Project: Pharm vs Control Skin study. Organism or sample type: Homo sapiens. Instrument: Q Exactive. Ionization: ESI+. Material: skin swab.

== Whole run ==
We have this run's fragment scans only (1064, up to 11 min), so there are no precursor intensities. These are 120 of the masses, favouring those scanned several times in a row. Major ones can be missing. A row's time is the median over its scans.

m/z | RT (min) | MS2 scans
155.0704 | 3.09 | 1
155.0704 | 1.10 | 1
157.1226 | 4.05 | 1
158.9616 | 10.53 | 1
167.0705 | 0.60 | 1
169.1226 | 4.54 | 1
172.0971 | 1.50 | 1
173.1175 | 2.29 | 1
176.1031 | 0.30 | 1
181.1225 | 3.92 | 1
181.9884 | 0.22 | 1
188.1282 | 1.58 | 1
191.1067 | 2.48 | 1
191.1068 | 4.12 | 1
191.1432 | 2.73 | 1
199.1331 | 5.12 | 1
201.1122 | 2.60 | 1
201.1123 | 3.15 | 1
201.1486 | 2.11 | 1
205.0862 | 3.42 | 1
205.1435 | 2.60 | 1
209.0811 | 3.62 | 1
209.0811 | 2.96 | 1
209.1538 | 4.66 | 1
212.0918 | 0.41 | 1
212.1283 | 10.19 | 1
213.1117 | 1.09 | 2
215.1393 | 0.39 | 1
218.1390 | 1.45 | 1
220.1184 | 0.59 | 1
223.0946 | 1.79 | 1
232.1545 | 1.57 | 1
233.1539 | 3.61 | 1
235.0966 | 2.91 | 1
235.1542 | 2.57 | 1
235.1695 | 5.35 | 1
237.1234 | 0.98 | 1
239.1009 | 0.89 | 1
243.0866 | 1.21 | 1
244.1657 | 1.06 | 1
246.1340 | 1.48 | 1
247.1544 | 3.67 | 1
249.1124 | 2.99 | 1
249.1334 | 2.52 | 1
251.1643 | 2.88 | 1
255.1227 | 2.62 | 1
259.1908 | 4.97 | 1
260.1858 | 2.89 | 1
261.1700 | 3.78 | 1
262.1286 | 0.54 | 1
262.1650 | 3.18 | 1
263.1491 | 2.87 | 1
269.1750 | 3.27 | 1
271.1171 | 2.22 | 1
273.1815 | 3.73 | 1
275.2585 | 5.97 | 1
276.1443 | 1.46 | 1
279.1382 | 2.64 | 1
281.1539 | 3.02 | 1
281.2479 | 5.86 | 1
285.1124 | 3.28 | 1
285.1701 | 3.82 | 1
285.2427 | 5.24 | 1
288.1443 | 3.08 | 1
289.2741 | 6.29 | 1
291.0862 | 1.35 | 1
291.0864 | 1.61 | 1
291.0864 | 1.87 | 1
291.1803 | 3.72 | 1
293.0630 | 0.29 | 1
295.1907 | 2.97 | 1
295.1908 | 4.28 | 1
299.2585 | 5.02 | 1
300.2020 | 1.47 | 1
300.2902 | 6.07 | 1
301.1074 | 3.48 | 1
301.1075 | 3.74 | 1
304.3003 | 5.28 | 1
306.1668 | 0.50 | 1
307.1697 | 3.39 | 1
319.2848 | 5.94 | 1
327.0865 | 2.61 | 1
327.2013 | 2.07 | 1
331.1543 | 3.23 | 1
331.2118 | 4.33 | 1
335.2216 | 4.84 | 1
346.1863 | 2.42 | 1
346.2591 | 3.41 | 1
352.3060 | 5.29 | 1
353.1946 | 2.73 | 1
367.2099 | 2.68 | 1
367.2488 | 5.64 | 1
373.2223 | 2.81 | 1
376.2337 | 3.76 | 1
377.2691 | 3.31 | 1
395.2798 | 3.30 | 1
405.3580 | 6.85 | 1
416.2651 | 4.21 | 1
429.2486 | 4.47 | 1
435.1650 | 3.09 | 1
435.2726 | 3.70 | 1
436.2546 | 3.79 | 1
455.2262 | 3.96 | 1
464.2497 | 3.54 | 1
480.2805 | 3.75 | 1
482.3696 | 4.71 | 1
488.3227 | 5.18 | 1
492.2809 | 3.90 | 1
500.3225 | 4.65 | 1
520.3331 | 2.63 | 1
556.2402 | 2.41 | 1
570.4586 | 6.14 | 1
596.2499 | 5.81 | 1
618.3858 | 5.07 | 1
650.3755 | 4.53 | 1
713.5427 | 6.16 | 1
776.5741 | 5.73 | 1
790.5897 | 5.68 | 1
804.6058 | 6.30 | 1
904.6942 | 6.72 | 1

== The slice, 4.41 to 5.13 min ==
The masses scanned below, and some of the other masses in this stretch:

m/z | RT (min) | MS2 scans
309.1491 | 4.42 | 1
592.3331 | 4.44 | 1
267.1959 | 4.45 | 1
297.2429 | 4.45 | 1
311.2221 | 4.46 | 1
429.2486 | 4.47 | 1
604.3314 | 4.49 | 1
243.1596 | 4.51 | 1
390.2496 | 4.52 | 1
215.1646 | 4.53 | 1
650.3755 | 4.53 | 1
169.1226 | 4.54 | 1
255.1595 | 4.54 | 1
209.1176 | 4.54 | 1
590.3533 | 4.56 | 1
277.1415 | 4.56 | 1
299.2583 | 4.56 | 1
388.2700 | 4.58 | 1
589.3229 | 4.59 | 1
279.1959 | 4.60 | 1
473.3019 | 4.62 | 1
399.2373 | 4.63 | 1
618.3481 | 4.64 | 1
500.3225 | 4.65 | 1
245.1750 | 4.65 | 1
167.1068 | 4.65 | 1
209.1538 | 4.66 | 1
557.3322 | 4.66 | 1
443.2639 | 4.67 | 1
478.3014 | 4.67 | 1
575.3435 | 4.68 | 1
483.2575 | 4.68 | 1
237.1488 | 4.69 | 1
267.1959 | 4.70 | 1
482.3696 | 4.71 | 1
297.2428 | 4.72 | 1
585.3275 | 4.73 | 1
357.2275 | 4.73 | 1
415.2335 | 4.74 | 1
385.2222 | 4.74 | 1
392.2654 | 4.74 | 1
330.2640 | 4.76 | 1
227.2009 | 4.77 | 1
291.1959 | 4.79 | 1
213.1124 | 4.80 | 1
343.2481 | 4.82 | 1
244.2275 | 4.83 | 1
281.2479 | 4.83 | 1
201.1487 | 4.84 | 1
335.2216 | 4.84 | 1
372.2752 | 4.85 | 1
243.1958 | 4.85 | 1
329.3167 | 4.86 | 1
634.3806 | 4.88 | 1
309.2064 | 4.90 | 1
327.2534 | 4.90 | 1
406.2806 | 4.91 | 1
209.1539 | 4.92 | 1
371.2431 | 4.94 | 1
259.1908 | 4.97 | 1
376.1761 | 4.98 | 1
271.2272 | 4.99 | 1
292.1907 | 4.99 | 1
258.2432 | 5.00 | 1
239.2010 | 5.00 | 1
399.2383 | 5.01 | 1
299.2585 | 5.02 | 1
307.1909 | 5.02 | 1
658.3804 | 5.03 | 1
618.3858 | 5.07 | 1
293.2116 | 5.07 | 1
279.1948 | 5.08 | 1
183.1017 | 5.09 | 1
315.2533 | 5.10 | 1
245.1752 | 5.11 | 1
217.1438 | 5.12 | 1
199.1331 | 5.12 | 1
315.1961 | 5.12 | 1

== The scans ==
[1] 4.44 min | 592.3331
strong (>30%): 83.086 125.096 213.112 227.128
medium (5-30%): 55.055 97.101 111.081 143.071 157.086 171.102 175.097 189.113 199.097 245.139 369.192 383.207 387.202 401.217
Ion formula probably C28H50NO12+.
Fragment ions:
- 401.217: C20H33O8+
- 387.202: C19H31O8+
- 383.207: C20H31O7+
- 369.192: C19H29O7+
- 245.139: C12H21O5+
- 227.128: C12H19O4+
- 213.112: C11H17O4+
- 199.097: C10H15O4+
- 189.113: C9H17O4+
- 175.097: C8H15O4+
- 171.102: C9H15O3+
- 157.086: C8H13O3+
- 143.071: C7H11O3+
- 125.096: C8H13O+
- 111.081: C7H11O+
- 97.101: C7H13+
- 83.086: C6H11+
- 55.055: C4H7+

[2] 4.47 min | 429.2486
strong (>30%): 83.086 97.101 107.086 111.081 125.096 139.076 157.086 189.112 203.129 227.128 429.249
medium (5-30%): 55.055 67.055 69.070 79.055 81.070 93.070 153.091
Ion formula probably C22H37O8+.
Fragment ions:
- 429.249: precursor
- 227.128: C12H19O4+
- 203.129: C10H19O4+
- 189.112: C9H17O4+
- 157.086: C8H13O3+
- 153.091: C9H13O2+
- 139.076: C8H11O2+
- 125.096: C8H13O+
- 111.081: C7H11O+
- 107.086: C8H11+
- 97.101: C7H13+
- 93.070: C7H9+
- 83.086: C6H11+
- 81.070: C6H9+
- 79.055: C6H7+
- 69.070: C5H9+
- 67.055: C5H7+
- 55.055: C4H7+

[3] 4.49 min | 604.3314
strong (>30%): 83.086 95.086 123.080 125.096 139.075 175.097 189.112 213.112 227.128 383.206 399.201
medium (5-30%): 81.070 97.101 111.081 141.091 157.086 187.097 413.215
By mass alone: 157.086 C8H13O3+, 141.091 C8H13O2+, 125.096 C8H13O+, 111.081 C7H11O+, 97.101 C7H13+, 95.086 C7H11+, 83.086 C6H11+, 81.070 C6H9+. Formula: undetermined. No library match.

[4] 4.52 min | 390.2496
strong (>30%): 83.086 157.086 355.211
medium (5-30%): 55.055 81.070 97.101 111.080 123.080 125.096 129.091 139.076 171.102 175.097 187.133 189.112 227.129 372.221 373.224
Ion formula probably C19H36NO7+.
Fragment ions:
- 373.224: C19H33O7+
- 355.211: C19H31O6+
- 227.129: C12H19O4+
- 189.112: C9H17O4+
- 187.133: C10H19O3+
- 175.097: C8H15O4+
- 171.102: C9H15O3+
- 157.086: C8H13O3+
- 139.076: C8H11O2+
- 129.091: C7H13O2+
- 125.096: C8H13O+
- 111.080: C7H11O+
- 97.101: C7H13+
- 83.086: C6H11+
- 81.070: C6H9+
- 55.055: C4H7+

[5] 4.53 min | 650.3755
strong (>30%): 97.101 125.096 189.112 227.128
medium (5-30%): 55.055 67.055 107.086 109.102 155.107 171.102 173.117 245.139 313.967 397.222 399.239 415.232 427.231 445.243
Ion formula probably C31H56NO13+.
Fragment ions:
- 445.243: C22H37O9+
- 399.239: C21H35O7+
- 397.222: C21H33O7+
- 245.139: C12H21O5+
- 227.128: C12H19O4+
- 189.112: C9H17O4+
- 173.117: C9H17O3+
- 171.102: C9H15O3+
- 155.107: C9H15O2+
- 125.096: C8H13O+
- 109.102: C8H13+
- 107.086: C8H11+
- 97.101: C7H13+
- 67.055: C5H7+
- 55.055: C4H7+

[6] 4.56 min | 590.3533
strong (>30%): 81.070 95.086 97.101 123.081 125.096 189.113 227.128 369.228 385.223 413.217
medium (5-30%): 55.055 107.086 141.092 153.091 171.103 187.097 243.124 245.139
Ion formula probably C29H52NO11+.
Fragment ions:
- 413.217: C21H33O8+
- 385.223: C20H33O7+
- 369.228: C20H33O6+
- 245.139: C12H21O5+
- 243.124: C12H19O5+
- 227.128: C12H19O4+
- 189.113: C9H17O4+
- 187.097: C9H15O4+
- 171.103: C9H15O3+
- 153.091: C9H13O2+
- 141.092: C8H13O2+
- 125.096: C8H13O+
- 107.086: C8H11+
- 97.101: C7H13+
- 95.086: C7H11+
- 81.070: C6H9+
- 55.055: C4H7+

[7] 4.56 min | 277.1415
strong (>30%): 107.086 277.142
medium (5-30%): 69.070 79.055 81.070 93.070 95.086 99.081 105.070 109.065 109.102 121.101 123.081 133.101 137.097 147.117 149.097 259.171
Ion C14H22NaO4+, likely [M+Na]+ of C14H22O4; structure open.
Fragment ions:
- 277.142: precursor
- 149.097: C10H13O+
- 147.117: C11H15+
- 137.097: C9H13O+
- 133.101: C10H13+
- 121.101: C9H13+
- 109.102: C8H13+
- 109.065: C7H9O+
- 107.086: C8H11+
- 105.070: C8H9+
- 99.081: C6H11O+
- 95.086: C7H11+
- 93.070: C7H9+
- 81.070: C6H9+
- 79.055: C6H7+
- 69.070: C5H9+

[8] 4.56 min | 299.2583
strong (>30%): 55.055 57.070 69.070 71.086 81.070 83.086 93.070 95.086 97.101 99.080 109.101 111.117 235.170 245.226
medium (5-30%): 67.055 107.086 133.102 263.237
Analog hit: FA 18:2 | [M+H]+ | delta +18.0106 | +H2O. (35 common, 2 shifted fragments) Ion formula C18H35O3+. Suggests water added: a hydrated form, or a less dehydrated ion of the same compound. The link is tentative.
Fragment ions:
- 263.237: C18H31O+
- 245.226: C18H29+
- 133.102: C10H13+
- 111.117: C8H15+
- 109.101: C8H13+
- 107.086: C8H11+
- 99.080: C6H11O+
- 97.101: C7H13+
- 95.086: C7H11+
- 93.070: C7H9+
- 83.086: C6H11+
- 81.070: C6H9+
- 71.086: C5H11+
- 69.070: C5H9+
- 67.055: C5H7+
- 57.070: C4H9+

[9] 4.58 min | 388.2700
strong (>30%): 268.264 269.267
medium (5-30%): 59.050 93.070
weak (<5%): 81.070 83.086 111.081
Ion formula probably C20H38NO6+. A better scan would help confirm this.

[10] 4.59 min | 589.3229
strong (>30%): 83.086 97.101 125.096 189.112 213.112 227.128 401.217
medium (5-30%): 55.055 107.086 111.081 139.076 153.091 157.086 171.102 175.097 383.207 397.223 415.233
Ion formula probably C29H49O12+.
Fragment ions:
- 415.233: C21H35O8+
- 401.217: C20H33O8+
- 397.223: C21H33O7+
- 383.207: C20H31O7+
- 227.128: C12H19O4+
- 213.112: C11H17O4+
- 189.112: C9H17O4+
- 175.097: C8H15O4+
- 171.102: C9H15O3+
- 157.086: C8H13O3+
- 153.091: C9H13O2+
- 139.076: C8H11O2+
- 125.096: C8H13O+
- 111.081: C7H11O+
- 107.086: C8H11+
- 97.101: C7H13+
- 83.086: C6H11+
- 55.055: C4H7+

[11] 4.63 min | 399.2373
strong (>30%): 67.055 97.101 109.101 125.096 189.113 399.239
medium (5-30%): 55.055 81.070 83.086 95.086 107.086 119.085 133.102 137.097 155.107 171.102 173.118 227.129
Ion C21H35O7+, likely [M+H]+ of C21H34O7; structure open.
Fragment ions:
- 399.239: precursor
- 227.129: C12H19O4+
- 189.113: C9H17O4+
- 173.118: C9H17O3+
- 171.102: C9H15O3+
- 155.107: C9H15O2+
- 137.097: C9H13O+
- 133.102: C10H13+
- 125.096: C8H13O+
- 119.085: C9H11+
- 109.101: C8H13+
- 107.086: C8H11+
- 97.101: C7H13+
- 95.086: C7H11+
- 83.086: C6H11+
- 81.070: C6H9+
- 67.055: C5H7+
- 55.055: C4H7+

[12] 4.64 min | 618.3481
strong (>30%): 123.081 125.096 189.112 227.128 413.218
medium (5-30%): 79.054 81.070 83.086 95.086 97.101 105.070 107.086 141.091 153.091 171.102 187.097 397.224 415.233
Ion formula probably C30H52NO12+. Another ion of the same compound would help confirm this.
Fragment ions:
- 415.233: C21H35O8+
- 413.218: C21H33O8+
- 397.224: C21H33O7+
- 227.128: C12H19O4+
- 189.112: C9H17O4+
- 187.097: C9H15O4+
- 171.102: C9H15O3+
- 153.091: C9H13O2+
- 141.091: C8H13O2+
- 125.096: C8H13O+
- 107.086: C8H11+
- 105.070: C8H9+
- 97.101: C7H13+
- 95.086: C7H11+
- 83.086: C6H11+
- 81.070: C6H9+
- 79.054: C6H7+

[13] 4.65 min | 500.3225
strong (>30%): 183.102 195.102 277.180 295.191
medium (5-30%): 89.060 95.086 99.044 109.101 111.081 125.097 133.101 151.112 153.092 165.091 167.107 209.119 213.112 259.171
Ion C26H46NO8+, likely [M+NH4]+ of C26H42O8; structure open.
Fragment ions:
- 295.191: C17H27O4+
- 277.180: C17H25O3+
- 213.112: C11H17O4+
- 195.102: C11H15O3+
- 183.102: C10H15O3+
- 167.107: C10H15O2+
- 165.091: C10H13O2+
- 153.092: C9H13O2+
- 151.112: C10H15O+
- 133.101: C10H13+
- 125.097: C8H13O+
- 111.081: C7H11O+
- 109.101: C8H13+
- 99.044: C5H7O2+
- 95.086: C7H11+
- 89.060: C4H9O2+

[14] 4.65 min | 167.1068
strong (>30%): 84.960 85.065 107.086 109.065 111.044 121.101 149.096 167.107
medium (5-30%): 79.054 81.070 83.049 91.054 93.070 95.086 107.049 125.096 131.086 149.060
The ion is C10H15O2+.
Fragment ions:
- 167.107: precursor
- 149.096: C10H13O+
- 131.086: C10H11+
- 125.096: C8H13O+
- 121.101: C9H13+
- 111.044: C6H7O2+
- 109.065: C7H9O+
- 107.086: C8H11+
- 107.049: C7H7O+
- 95.086: C7H11+
- 93.070: C7H9+
- 91.054: C7H7+
- 85.065: C5H9O+
- 83.049: C5H7O+
- 81.070: C6H9+
- 79.054: C6H7+

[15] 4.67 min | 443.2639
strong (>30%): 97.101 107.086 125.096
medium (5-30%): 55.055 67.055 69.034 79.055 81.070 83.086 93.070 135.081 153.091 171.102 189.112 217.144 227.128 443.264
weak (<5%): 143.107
Ion formula probably C23H39O8+.
Fragment ions:
- 443.264: precursor
- 227.128: C12H19O4+
- 217.144: C11H21O4+
- 189.112: C9H17O4+
- 171.102: C9H15O3+
- 153.091: C9H13O2+
- 143.107: C8H15O2+
- 135.081: C9H11O+
- 125.096: C8H13O+
- 107.086: C8H11+
- 97.101: C7H13+
- 93.070: C7H9+
- 83.086: C6H11+
- 81.070: C6H9+
- 79.055: C6H7+
- 69.034: C4H5O+
- 67.055: C5H7+
- 55.055: C4H7+

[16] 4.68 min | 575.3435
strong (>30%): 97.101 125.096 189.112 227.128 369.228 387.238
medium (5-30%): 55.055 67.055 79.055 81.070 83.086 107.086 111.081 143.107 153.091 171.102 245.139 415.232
Ion formula probably C29H51O11+.
Fragment ions:
- 387.238: C20H35O7+
- 369.228: C20H33O6+
- 245.139: C12H21O5+
- 227.128: C12H19O4+
- 189.112: C9H17O4+
- 171.102: C9H15O3+
- 153.091: C9H13O2+
- 143.107: C8H15O2+
- 125.096: C8H13O+
- 111.081: C7H11O+
- 107.086: C8H11+
- 97.101: C7H13+
- 83.086: C6H11+
- 81.070: C6H9+
- 79.055: C6H7+
- 67.055: C5H7+
- 55.055: C4H7+

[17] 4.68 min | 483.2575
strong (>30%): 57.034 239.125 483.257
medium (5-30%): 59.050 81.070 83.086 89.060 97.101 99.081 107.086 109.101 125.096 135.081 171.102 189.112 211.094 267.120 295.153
Ion C23H40NaO9+, likely [M+Na]+ of C23H40O9; structure open.
Fragment ions:
- 483.257: precursor
- 295.153: C14H24NaO5+
- 239.125: C11H20NaO4+
- 211.094: C9H16NaO4+
- 189.112: C9H17O4+
- 171.102: C9H15O3+
- 135.081: C9H11O+
- 125.096: C8H13O+
- 109.101: C8H13+
- 107.086: C8H11+
- 99.081: C6H11O+
- 97.101: C7H13+
- 89.060: C4H9O2+
- 83.086: C6H11+
- 81.070: C6H9+
- 59.050: C3H7O+
- 57.034: C3H5O+
Candidates for C23H40O9 [M+Na]+, with the chance of each:
- CCOC(=O)CCCCCCCC(=O)OCC(CO)OC(=O)CCCCCCCC(=O)O (in silico) (0.07)
- CCOC(=O)CCCCCCCC(=O)OCC(O)COC(=O)CCCCCCCC(=O)O (in silico) (0.03)
- something else (0.90)

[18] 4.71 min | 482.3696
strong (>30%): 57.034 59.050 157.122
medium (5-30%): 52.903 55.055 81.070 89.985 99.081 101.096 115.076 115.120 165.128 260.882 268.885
Ion C24H52NO8+, likely [M+NH4]+ of C24H48O8; structure open.
Fragment ions:
- 165.128: C11H17O+
- 157.122: C9H17O2+
- 115.076: C6H11O2+
- 101.096: C6H13O+
- 99.081: C6H11O+
- 81.070: C6H9+
- 59.050: C3H7O+
- 57.034: C3H5O+
- 55.055: C4H7+
Candidates for C24H48O8 [M+NH4]+, with the chance of each:
- C=CCOCC(C)OCC(C)OCC(C)OCC(C)OCC(C)OCC(C)OCC(C)O (in silico) (0.22)
- something else (0.78)

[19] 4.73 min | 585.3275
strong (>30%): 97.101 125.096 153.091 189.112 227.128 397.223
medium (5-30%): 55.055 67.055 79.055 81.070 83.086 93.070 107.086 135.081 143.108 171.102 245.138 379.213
Ion formula probably C30H49O11+.
Fragment ions:
- 397.223: C21H33O7+
- 379.213: C21H31O6+
- 245.138: C12H21O5+
- 227.128: C12H19O4+
- 189.112: C9H17O4+
- 171.102: C9H15O3+
- 153.091: C9H13O2+
- 143.108: C8H15O2+
- 135.081: C9H11O+
- 125.096: C8H13O+
- 107.086: C8H11+
- 97.101: C7H13+
- 93.070: C7H9+
- 83.086: C6H11+
- 81.070: C6H9+
- 79.055: C6H7+
- 67.055: C5H7+
- 55.055: C4H7+

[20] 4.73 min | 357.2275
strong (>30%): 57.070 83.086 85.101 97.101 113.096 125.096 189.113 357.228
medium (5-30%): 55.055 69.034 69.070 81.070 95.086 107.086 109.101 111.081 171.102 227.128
Ion formula probably C19H33O6+. The call may need more than this one scan.
Fragment ions:
- 357.228: precursor
- 227.128: C12H19O4+
- 189.113: C9H17O4+
- 171.102: C9H15O3+
- 125.096: C8H13O+
- 113.096: C7H13O+
- 111.081: C7H11O+
- 109.101: C8H13+
- 107.086: C8H11+
- 97.101: C7H13+
- 95.086: C7H11+
- 85.101: C6H13+
- 83.086: C6H11+
- 81.070: C6H9+
- 69.070: C5H9+
- 69.034: C4H5O+
- 57.070: C4H9+
- 55.055: C4H7+

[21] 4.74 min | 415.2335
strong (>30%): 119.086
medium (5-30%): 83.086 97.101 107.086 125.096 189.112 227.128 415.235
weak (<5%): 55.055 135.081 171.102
The ion is C21H35O8+. A better scan would help confirm this.
Fragment ions:
- 415.235: precursor
- 227.128: C12H19O4+
- 189.112: C9H17O4+
- 171.102: C9H15O3+
- 135.081: C9H11O+
- 125.096: C8H13O+
- 119.086: C9H11+
- 107.086: C8H11+
- 97.101: C7H13+
- 83.086: C6H11+
- 55.055: C4H7+

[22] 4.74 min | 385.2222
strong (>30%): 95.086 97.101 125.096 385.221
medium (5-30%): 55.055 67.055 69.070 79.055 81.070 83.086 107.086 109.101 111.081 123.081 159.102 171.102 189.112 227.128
Candidate ion formulas, none certain: C20H33O7+ 0.84. If C20H33O7+: fragments: 227.128 C12H19O4+, 189.112 C9H17O4+, 171.102 C9H15O3+, 159.102 C8H15O3+, 125.096 C8H13O+, 111.081 C7H11O+, 109.101 C8H13+, 107.086 C8H11+, 97.101 C7H13+, 95.086 C7H11+, 83.086 C6H11+, 81.070 C6H9+, 79.055 C6H7+, 69.070 C5H9+, 67.055 C5H7+, 55.055 C4H7+. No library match.

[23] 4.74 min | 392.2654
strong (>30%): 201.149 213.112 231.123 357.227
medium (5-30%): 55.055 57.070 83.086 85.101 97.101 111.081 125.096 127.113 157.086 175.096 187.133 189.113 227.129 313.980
Ion formula probably C19H38NO7+.
Fragment ions:
- 357.227: C19H33O6+
- 231.123: C11H19O5+
- 213.112: C11H17O4+
- 201.149: C11H21O3+
- 189.113: C9H17O4+
- 187.133: C10H19O3+
- 175.096: C8H15O4+
- 157.086: C8H13O3+
- 127.113: C8H15O+
- 125.096: C8H13O+
- 111.081: C7H11O+
- 97.101: C7H13+
- 85.101: C6H13+
- 83.086: C6H11+
- 57.070: C4H9+
- 55.055: C4H7+

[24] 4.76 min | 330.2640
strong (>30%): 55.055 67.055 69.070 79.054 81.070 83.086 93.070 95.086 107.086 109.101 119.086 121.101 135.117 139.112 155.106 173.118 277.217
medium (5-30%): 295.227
The ion is C18H36NO4+.
Fragment ions:
- 295.227: C18H31O3+
- 277.217: C18H29O2+
- 173.118: C9H17O3+
- 155.106: C9H15O2+
- 139.112: C9H15O+
- 135.117: C10H15+
- 121.101: C9H13+
- 119.086: C9H11+
- 109.101: C8H13+
- 107.086: C8H11+
- 95.086: C7H11+
- 93.070: C7H9+
- 83.086: C6H11+
- 81.070: C6H9+
- 79.054: C6H7+
- 69.070: C5H9+
- 67.055: C5H7+
- 55.055: C4H7+

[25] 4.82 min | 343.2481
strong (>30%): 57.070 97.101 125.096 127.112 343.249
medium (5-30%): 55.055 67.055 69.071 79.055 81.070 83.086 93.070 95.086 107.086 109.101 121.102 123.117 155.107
The ion is C19H35O5+.
Fragment ions:
- 343.249: precursor
- 155.107: C9H15O2+
- 127.112: C8H15O+
- 125.096: C8H13O+
- 123.117: C9H15+
- 121.102: C9H13+
- 109.101: C8H13+
- 107.086: C8H11+
- 97.101: C7H13+
- 95.086: C7H11+
- 93.070: C7H9+
- 83.086: C6H11+
- 81.070: C6H9+
- 79.055: C6H7+
- 69.071: C5H9+
- 67.055: C5H7+
- 57.070: C4H9+
- 55.055: C4H7+

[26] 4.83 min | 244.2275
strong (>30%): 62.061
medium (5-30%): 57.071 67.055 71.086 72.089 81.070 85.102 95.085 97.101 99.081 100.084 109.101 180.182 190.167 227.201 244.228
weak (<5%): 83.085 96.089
Level 3: NAE 12:0 | C14H29NO2 | [M+H]+.
Fragment ions:
- 244.228: precursor
- 227.201: C14H27O2+
- 109.101: C8H13+
- 99.081: C6H11O+
- 97.101: C7H13+
- 95.085: C7H11+
- 85.102: C6H13+
- 83.085: C6H11+
- 81.070: C6H9+
- 71.086: C5H11+
- 67.055: C5H7+
- 62.061: C2H8NO+
- 57.071: C4H9+

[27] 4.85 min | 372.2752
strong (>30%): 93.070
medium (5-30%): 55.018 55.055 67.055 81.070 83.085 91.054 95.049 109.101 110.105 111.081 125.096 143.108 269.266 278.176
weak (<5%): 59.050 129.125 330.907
Ion C20H38NO5+, likely [M+NH4]+ of C20H34O5; structure open.
Fragment ions:
- 125.096: C8H13O+
- 111.081: C7H11O+
- 109.101: C8H13+
- 95.049: C6H7O+
- 93.070: C7H9+
- 91.054: C7H7+
- 83.085: C6H11+
- 81.070: C6H9+
- 67.055: C5H7+
- 59.050: C3H7O+
- 55.055: C4H7+
- 55.018: C3H3O+

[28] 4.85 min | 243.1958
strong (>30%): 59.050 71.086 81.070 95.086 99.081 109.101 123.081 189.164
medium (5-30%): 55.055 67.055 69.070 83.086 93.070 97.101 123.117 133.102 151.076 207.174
Ion C14H27O3+, likely [M+H]+ of C14H26O3; structure open.
Fragment ions:
- 207.174: C14H23O+
- 189.164: C14H21+
- 133.102: C10H13+
- 123.117: C9H15+
- 109.101: C8H13+
- 99.081: C6H11O+
- 97.101: C7H13+
- 95.086: C7H11+
- 93.070: C7H9+
- 83.086: C6H11+
- 81.070: C6H9+
- 71.086: C5H11+
- 69.070: C5H9+
- 67.055: C5H7+
- 59.050: C3H7O+
- 55.055: C4H7+
Candidates for C14H26O3 [M+H]+, with the chance of each:
- 9-oxotetradecanoic acid, CCCCCC(=O)CCCCCCCC(=O)O (0.41)
- something else (0.59)

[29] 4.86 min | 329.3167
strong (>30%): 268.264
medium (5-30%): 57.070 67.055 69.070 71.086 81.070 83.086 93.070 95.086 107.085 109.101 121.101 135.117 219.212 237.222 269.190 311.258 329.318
Ion formula probably C19H41N2O2+. A better scan would help confirm this.
Fragment ions:
- 329.318: precursor
- 268.264: C17H34NO+
- 237.222: C16H29O+
- 219.212: C16H27+
- 135.117: C10H15+
- 121.101: C9H13+
- 109.101: C8H13+
- 107.085: C8H11+
- 95.086: C7H11+
- 93.070: C7H9+
- 83.086: C6H11+
- 81.070: C6H9+
- 71.086: C5H11+
- 69.070: C5H9+
- 67.055: C5H7+
- 57.070: C4H9+
Candidates for C19H40N2O2 [M+H]+, with the chance of each:
- N,N-dimethyl-3-(tetradecanoylamino)propan-1-amine oxide, CCCCCCCCCCCCCC(=O)NCCC[N+](C)(C)[O-] (0.18)
- something else (0.82)

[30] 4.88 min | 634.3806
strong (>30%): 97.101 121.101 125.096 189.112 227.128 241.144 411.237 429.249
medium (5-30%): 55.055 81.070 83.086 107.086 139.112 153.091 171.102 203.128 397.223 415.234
Ion formula probably C31H56NO12+.
Fragment ions:
- 429.249: C22H37O8+
- 415.234: C21H35O8+
- 411.237: C22H35O7+
- 397.223: C21H33O7+
- 241.144: C13H21O4+
- 227.128: C12H19O4+
- 203.128: C10H19O4+
- 189.112: C9H17O4+
- 171.102: C9H15O3+
- 153.091: C9H13O2+
- 139.112: C9H15O+
- 125.096: C8H13O+
- 121.101: C9H13+
- 107.086: C8H11+
- 97.101: C7H13+
- 83.086: C6H11+
- 81.070: C6H9+
- 55.055: C4H7+

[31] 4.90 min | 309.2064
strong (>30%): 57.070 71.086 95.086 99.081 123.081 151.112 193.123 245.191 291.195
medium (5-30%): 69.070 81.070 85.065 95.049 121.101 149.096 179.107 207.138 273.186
A weak lead: FA 18:4;O2, C18H28O4, [M+H]+.
Fragment ions:
- 291.195: C18H27O3+
- 273.186: C18H25O2+
- 245.191: C17H25O+
- 207.138: C13H19O2+
- 193.123: C12H17O2+
- 179.107: C11H15O2+
- 151.112: C10H15O+
- 149.096: C10H13O+
- 121.101: C9H13+
- 99.081: C6H11O+
- 95.086: C7H11+
- 95.049: C6H7O+
- 85.065: C5H9O+
- 81.070: C6H9+
- 71.086: C5H11+
- 69.070: C5H9+
- 57.070: C4H9+

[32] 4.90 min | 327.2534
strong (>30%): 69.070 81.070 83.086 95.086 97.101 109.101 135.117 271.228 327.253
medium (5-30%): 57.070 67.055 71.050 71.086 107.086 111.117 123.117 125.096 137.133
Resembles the [M+H-H2O]+ spectrum of MG 16:1 (m/z 311.2581); the precursor differs by +O. 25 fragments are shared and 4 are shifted. Ion formula C19H35O4+. Suggests an extra oxygen (hydroxylated or oxidized form). The scaffold is a hypothesis.
Fragment ions:
- 327.253: precursor
- 137.133: C10H17+
- 135.117: C10H15+
- 125.096: C8H13O+
- 123.117: C9H15+
- 111.117: C8H15+
- 109.101: C8H13+
- 107.086: C8H11+
- 97.101: C7H13+
- 95.086: C7H11+
- 83.086: C6H11+
- 81.070: C6H9+
- 71.086: C5H11+
- 71.050: C4H7O+
- 69.070: C5H9+
- 67.055: C5H7+
- 57.070: C4H9+

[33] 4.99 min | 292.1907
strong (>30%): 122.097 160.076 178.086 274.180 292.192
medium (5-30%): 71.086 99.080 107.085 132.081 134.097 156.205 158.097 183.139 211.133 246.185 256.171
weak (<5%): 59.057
Ion C17H26NO3+, likely [M+H]+ of C17H25NO3; structure open.
Fragment ions:
- 292.192: precursor
- 274.180: C17H24NO2+
- 256.171: C17H22NO+
- 246.185: C16H24NO+
- 211.133: C12H19O3+
- 183.139: C11H19O2+
- 178.086: C10H12NO2+
- 160.076: C10H10NO+
- 158.097: C11H12N+
- 134.097: C9H12N+
- 132.081: C9H10N+
- 122.097: C8H12N+
- 107.085: C8H11+
- 99.080: C6H11O+
- 71.086: C5H11+

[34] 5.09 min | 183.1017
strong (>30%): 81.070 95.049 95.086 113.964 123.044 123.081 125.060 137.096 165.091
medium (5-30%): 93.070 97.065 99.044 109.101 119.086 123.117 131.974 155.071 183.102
Ion C10H15O3+, likely [M+H]+ of C10H14O3; structure open.
Fragment ions:
- 183.102: precursor
- 165.091: C10H13O2+
- 155.071: C8H11O3+
- 137.096: C9H13O+
- 125.060: C7H9O2+
- 123.044: C7H7O2+
- 119.086: C9H11+
- 109.101: C8H13+
- 99.044: C5H7O2+
- 97.065: C6H9O+
- 95.086: C7H11+
- 95.049: C6H7O+
- 93.070: C7H9+
- 81.070: C6H9+

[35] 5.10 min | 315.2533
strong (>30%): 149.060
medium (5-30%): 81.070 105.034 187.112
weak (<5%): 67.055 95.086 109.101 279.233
Ion formula probably C18H35O4+. Another ion of the same compound would help confirm this.

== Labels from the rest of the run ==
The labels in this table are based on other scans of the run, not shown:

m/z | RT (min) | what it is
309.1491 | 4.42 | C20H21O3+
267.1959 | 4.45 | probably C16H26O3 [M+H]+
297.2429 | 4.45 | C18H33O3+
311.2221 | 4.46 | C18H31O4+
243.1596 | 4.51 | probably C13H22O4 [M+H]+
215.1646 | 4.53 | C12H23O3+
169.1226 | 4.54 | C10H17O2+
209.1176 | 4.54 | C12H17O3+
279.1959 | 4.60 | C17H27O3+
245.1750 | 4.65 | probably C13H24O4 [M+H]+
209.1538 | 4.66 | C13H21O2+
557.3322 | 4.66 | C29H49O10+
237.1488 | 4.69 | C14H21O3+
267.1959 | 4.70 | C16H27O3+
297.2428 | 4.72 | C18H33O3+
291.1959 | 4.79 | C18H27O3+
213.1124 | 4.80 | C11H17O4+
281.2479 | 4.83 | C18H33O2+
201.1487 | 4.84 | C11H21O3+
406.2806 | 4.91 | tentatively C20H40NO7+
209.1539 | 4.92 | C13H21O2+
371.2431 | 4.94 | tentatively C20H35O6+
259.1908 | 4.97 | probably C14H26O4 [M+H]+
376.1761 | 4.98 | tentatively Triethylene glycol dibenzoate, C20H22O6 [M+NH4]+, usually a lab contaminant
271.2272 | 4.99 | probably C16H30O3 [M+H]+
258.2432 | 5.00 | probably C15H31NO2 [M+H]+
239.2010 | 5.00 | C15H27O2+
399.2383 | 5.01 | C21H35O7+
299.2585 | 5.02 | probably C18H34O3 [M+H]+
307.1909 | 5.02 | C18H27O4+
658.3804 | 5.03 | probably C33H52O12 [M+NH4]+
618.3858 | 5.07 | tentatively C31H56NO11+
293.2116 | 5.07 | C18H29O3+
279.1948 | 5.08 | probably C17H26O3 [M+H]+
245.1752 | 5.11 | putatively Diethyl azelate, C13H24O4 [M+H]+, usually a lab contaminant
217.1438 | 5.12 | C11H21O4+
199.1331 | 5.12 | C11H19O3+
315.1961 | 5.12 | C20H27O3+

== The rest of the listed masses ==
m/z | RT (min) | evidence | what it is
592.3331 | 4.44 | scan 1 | tentatively C28H50NO12+
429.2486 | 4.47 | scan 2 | tentatively C22H37O8+
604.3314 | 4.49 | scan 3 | unknown
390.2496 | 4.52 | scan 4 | tentatively C19H36NO7+
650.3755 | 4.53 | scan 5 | tentatively C31H56NO13+
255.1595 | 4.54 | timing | probably [M+H]+ of the molecule that gives 277.1415 (C14H22O4)
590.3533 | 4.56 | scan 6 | tentatively C29H52NO11+
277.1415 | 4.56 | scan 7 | probably C14H22O4 [M+Na]+
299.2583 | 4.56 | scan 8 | C18H35O3+
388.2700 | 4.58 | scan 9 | tentatively C20H38NO6+
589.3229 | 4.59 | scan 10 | tentatively C29H49O12+
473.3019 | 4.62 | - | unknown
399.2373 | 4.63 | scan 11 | probably C21H34O7 [M+H]+
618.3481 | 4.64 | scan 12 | tentatively C30H52NO12+
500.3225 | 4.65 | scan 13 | probably C26H42O8 [M+NH4]+
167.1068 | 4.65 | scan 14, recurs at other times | C10H15O2+ (perhaps background, or a peak's tail)
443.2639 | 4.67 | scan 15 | tentatively C23H39O8+
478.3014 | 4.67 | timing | probably [M+NH4]+ of the molecule that gives 483.2575 (C23H40O9)
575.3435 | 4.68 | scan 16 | tentatively C29H51O11+
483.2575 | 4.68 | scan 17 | probably C23H40O9 [M+Na]+
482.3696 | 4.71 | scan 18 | probably C24H48O8 [M+NH4]+
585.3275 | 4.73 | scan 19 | tentatively C30H49O11+
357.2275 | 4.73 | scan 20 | tentatively C19H33O6+
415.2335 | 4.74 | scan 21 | probably C21H35O8+
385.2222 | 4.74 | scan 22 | unknown
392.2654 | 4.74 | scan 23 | tentatively C19H38NO7+
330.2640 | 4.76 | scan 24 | C18H36NO4+
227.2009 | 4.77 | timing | probably [M+H-NH3]+ of the molecule that gives 244.2275 (NAE 12:0)
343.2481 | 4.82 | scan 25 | C19H35O5+
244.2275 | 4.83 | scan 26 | NAE 12:0, C14H29NO2 [M+H]+
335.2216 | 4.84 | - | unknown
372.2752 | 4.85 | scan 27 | probably C20H34O5 [M+NH4]+
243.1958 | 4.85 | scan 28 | probably C14H26O3 [M+H]+
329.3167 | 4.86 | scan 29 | tentatively C19H41N2O2+
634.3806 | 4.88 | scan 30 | tentatively C31H56NO12+
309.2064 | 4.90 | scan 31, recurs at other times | tentatively FA 18:4;O2, C18H28O4 [M+H]+ (perhaps background, or a peak's tail)
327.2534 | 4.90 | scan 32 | C19H35O4+
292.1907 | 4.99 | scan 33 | probably C17H25NO3 [M+H]+
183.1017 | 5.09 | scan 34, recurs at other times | probably C10H14O3 [M+H]+ (perhaps background, or a peak's tail)
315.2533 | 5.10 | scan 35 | tentatively C18H35O4+

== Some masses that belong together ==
- At 4.56 min, 2 masses probably come from one molecule, C14H22O4: 277.1415 [M+Na]+ and 255.1595 [M+H]+.
- At 4.68 min, 2 masses probably come from one molecule, C23H40O9: 483.2575 [M+Na]+ and 478.3014 [M+NH4]+.
- At 4.83 min, 2 masses probably come from one molecule, NAE 12:0 (C14H29NO2): 244.2275 [M+H]+ and 227.2009 [M+H-NH3]+.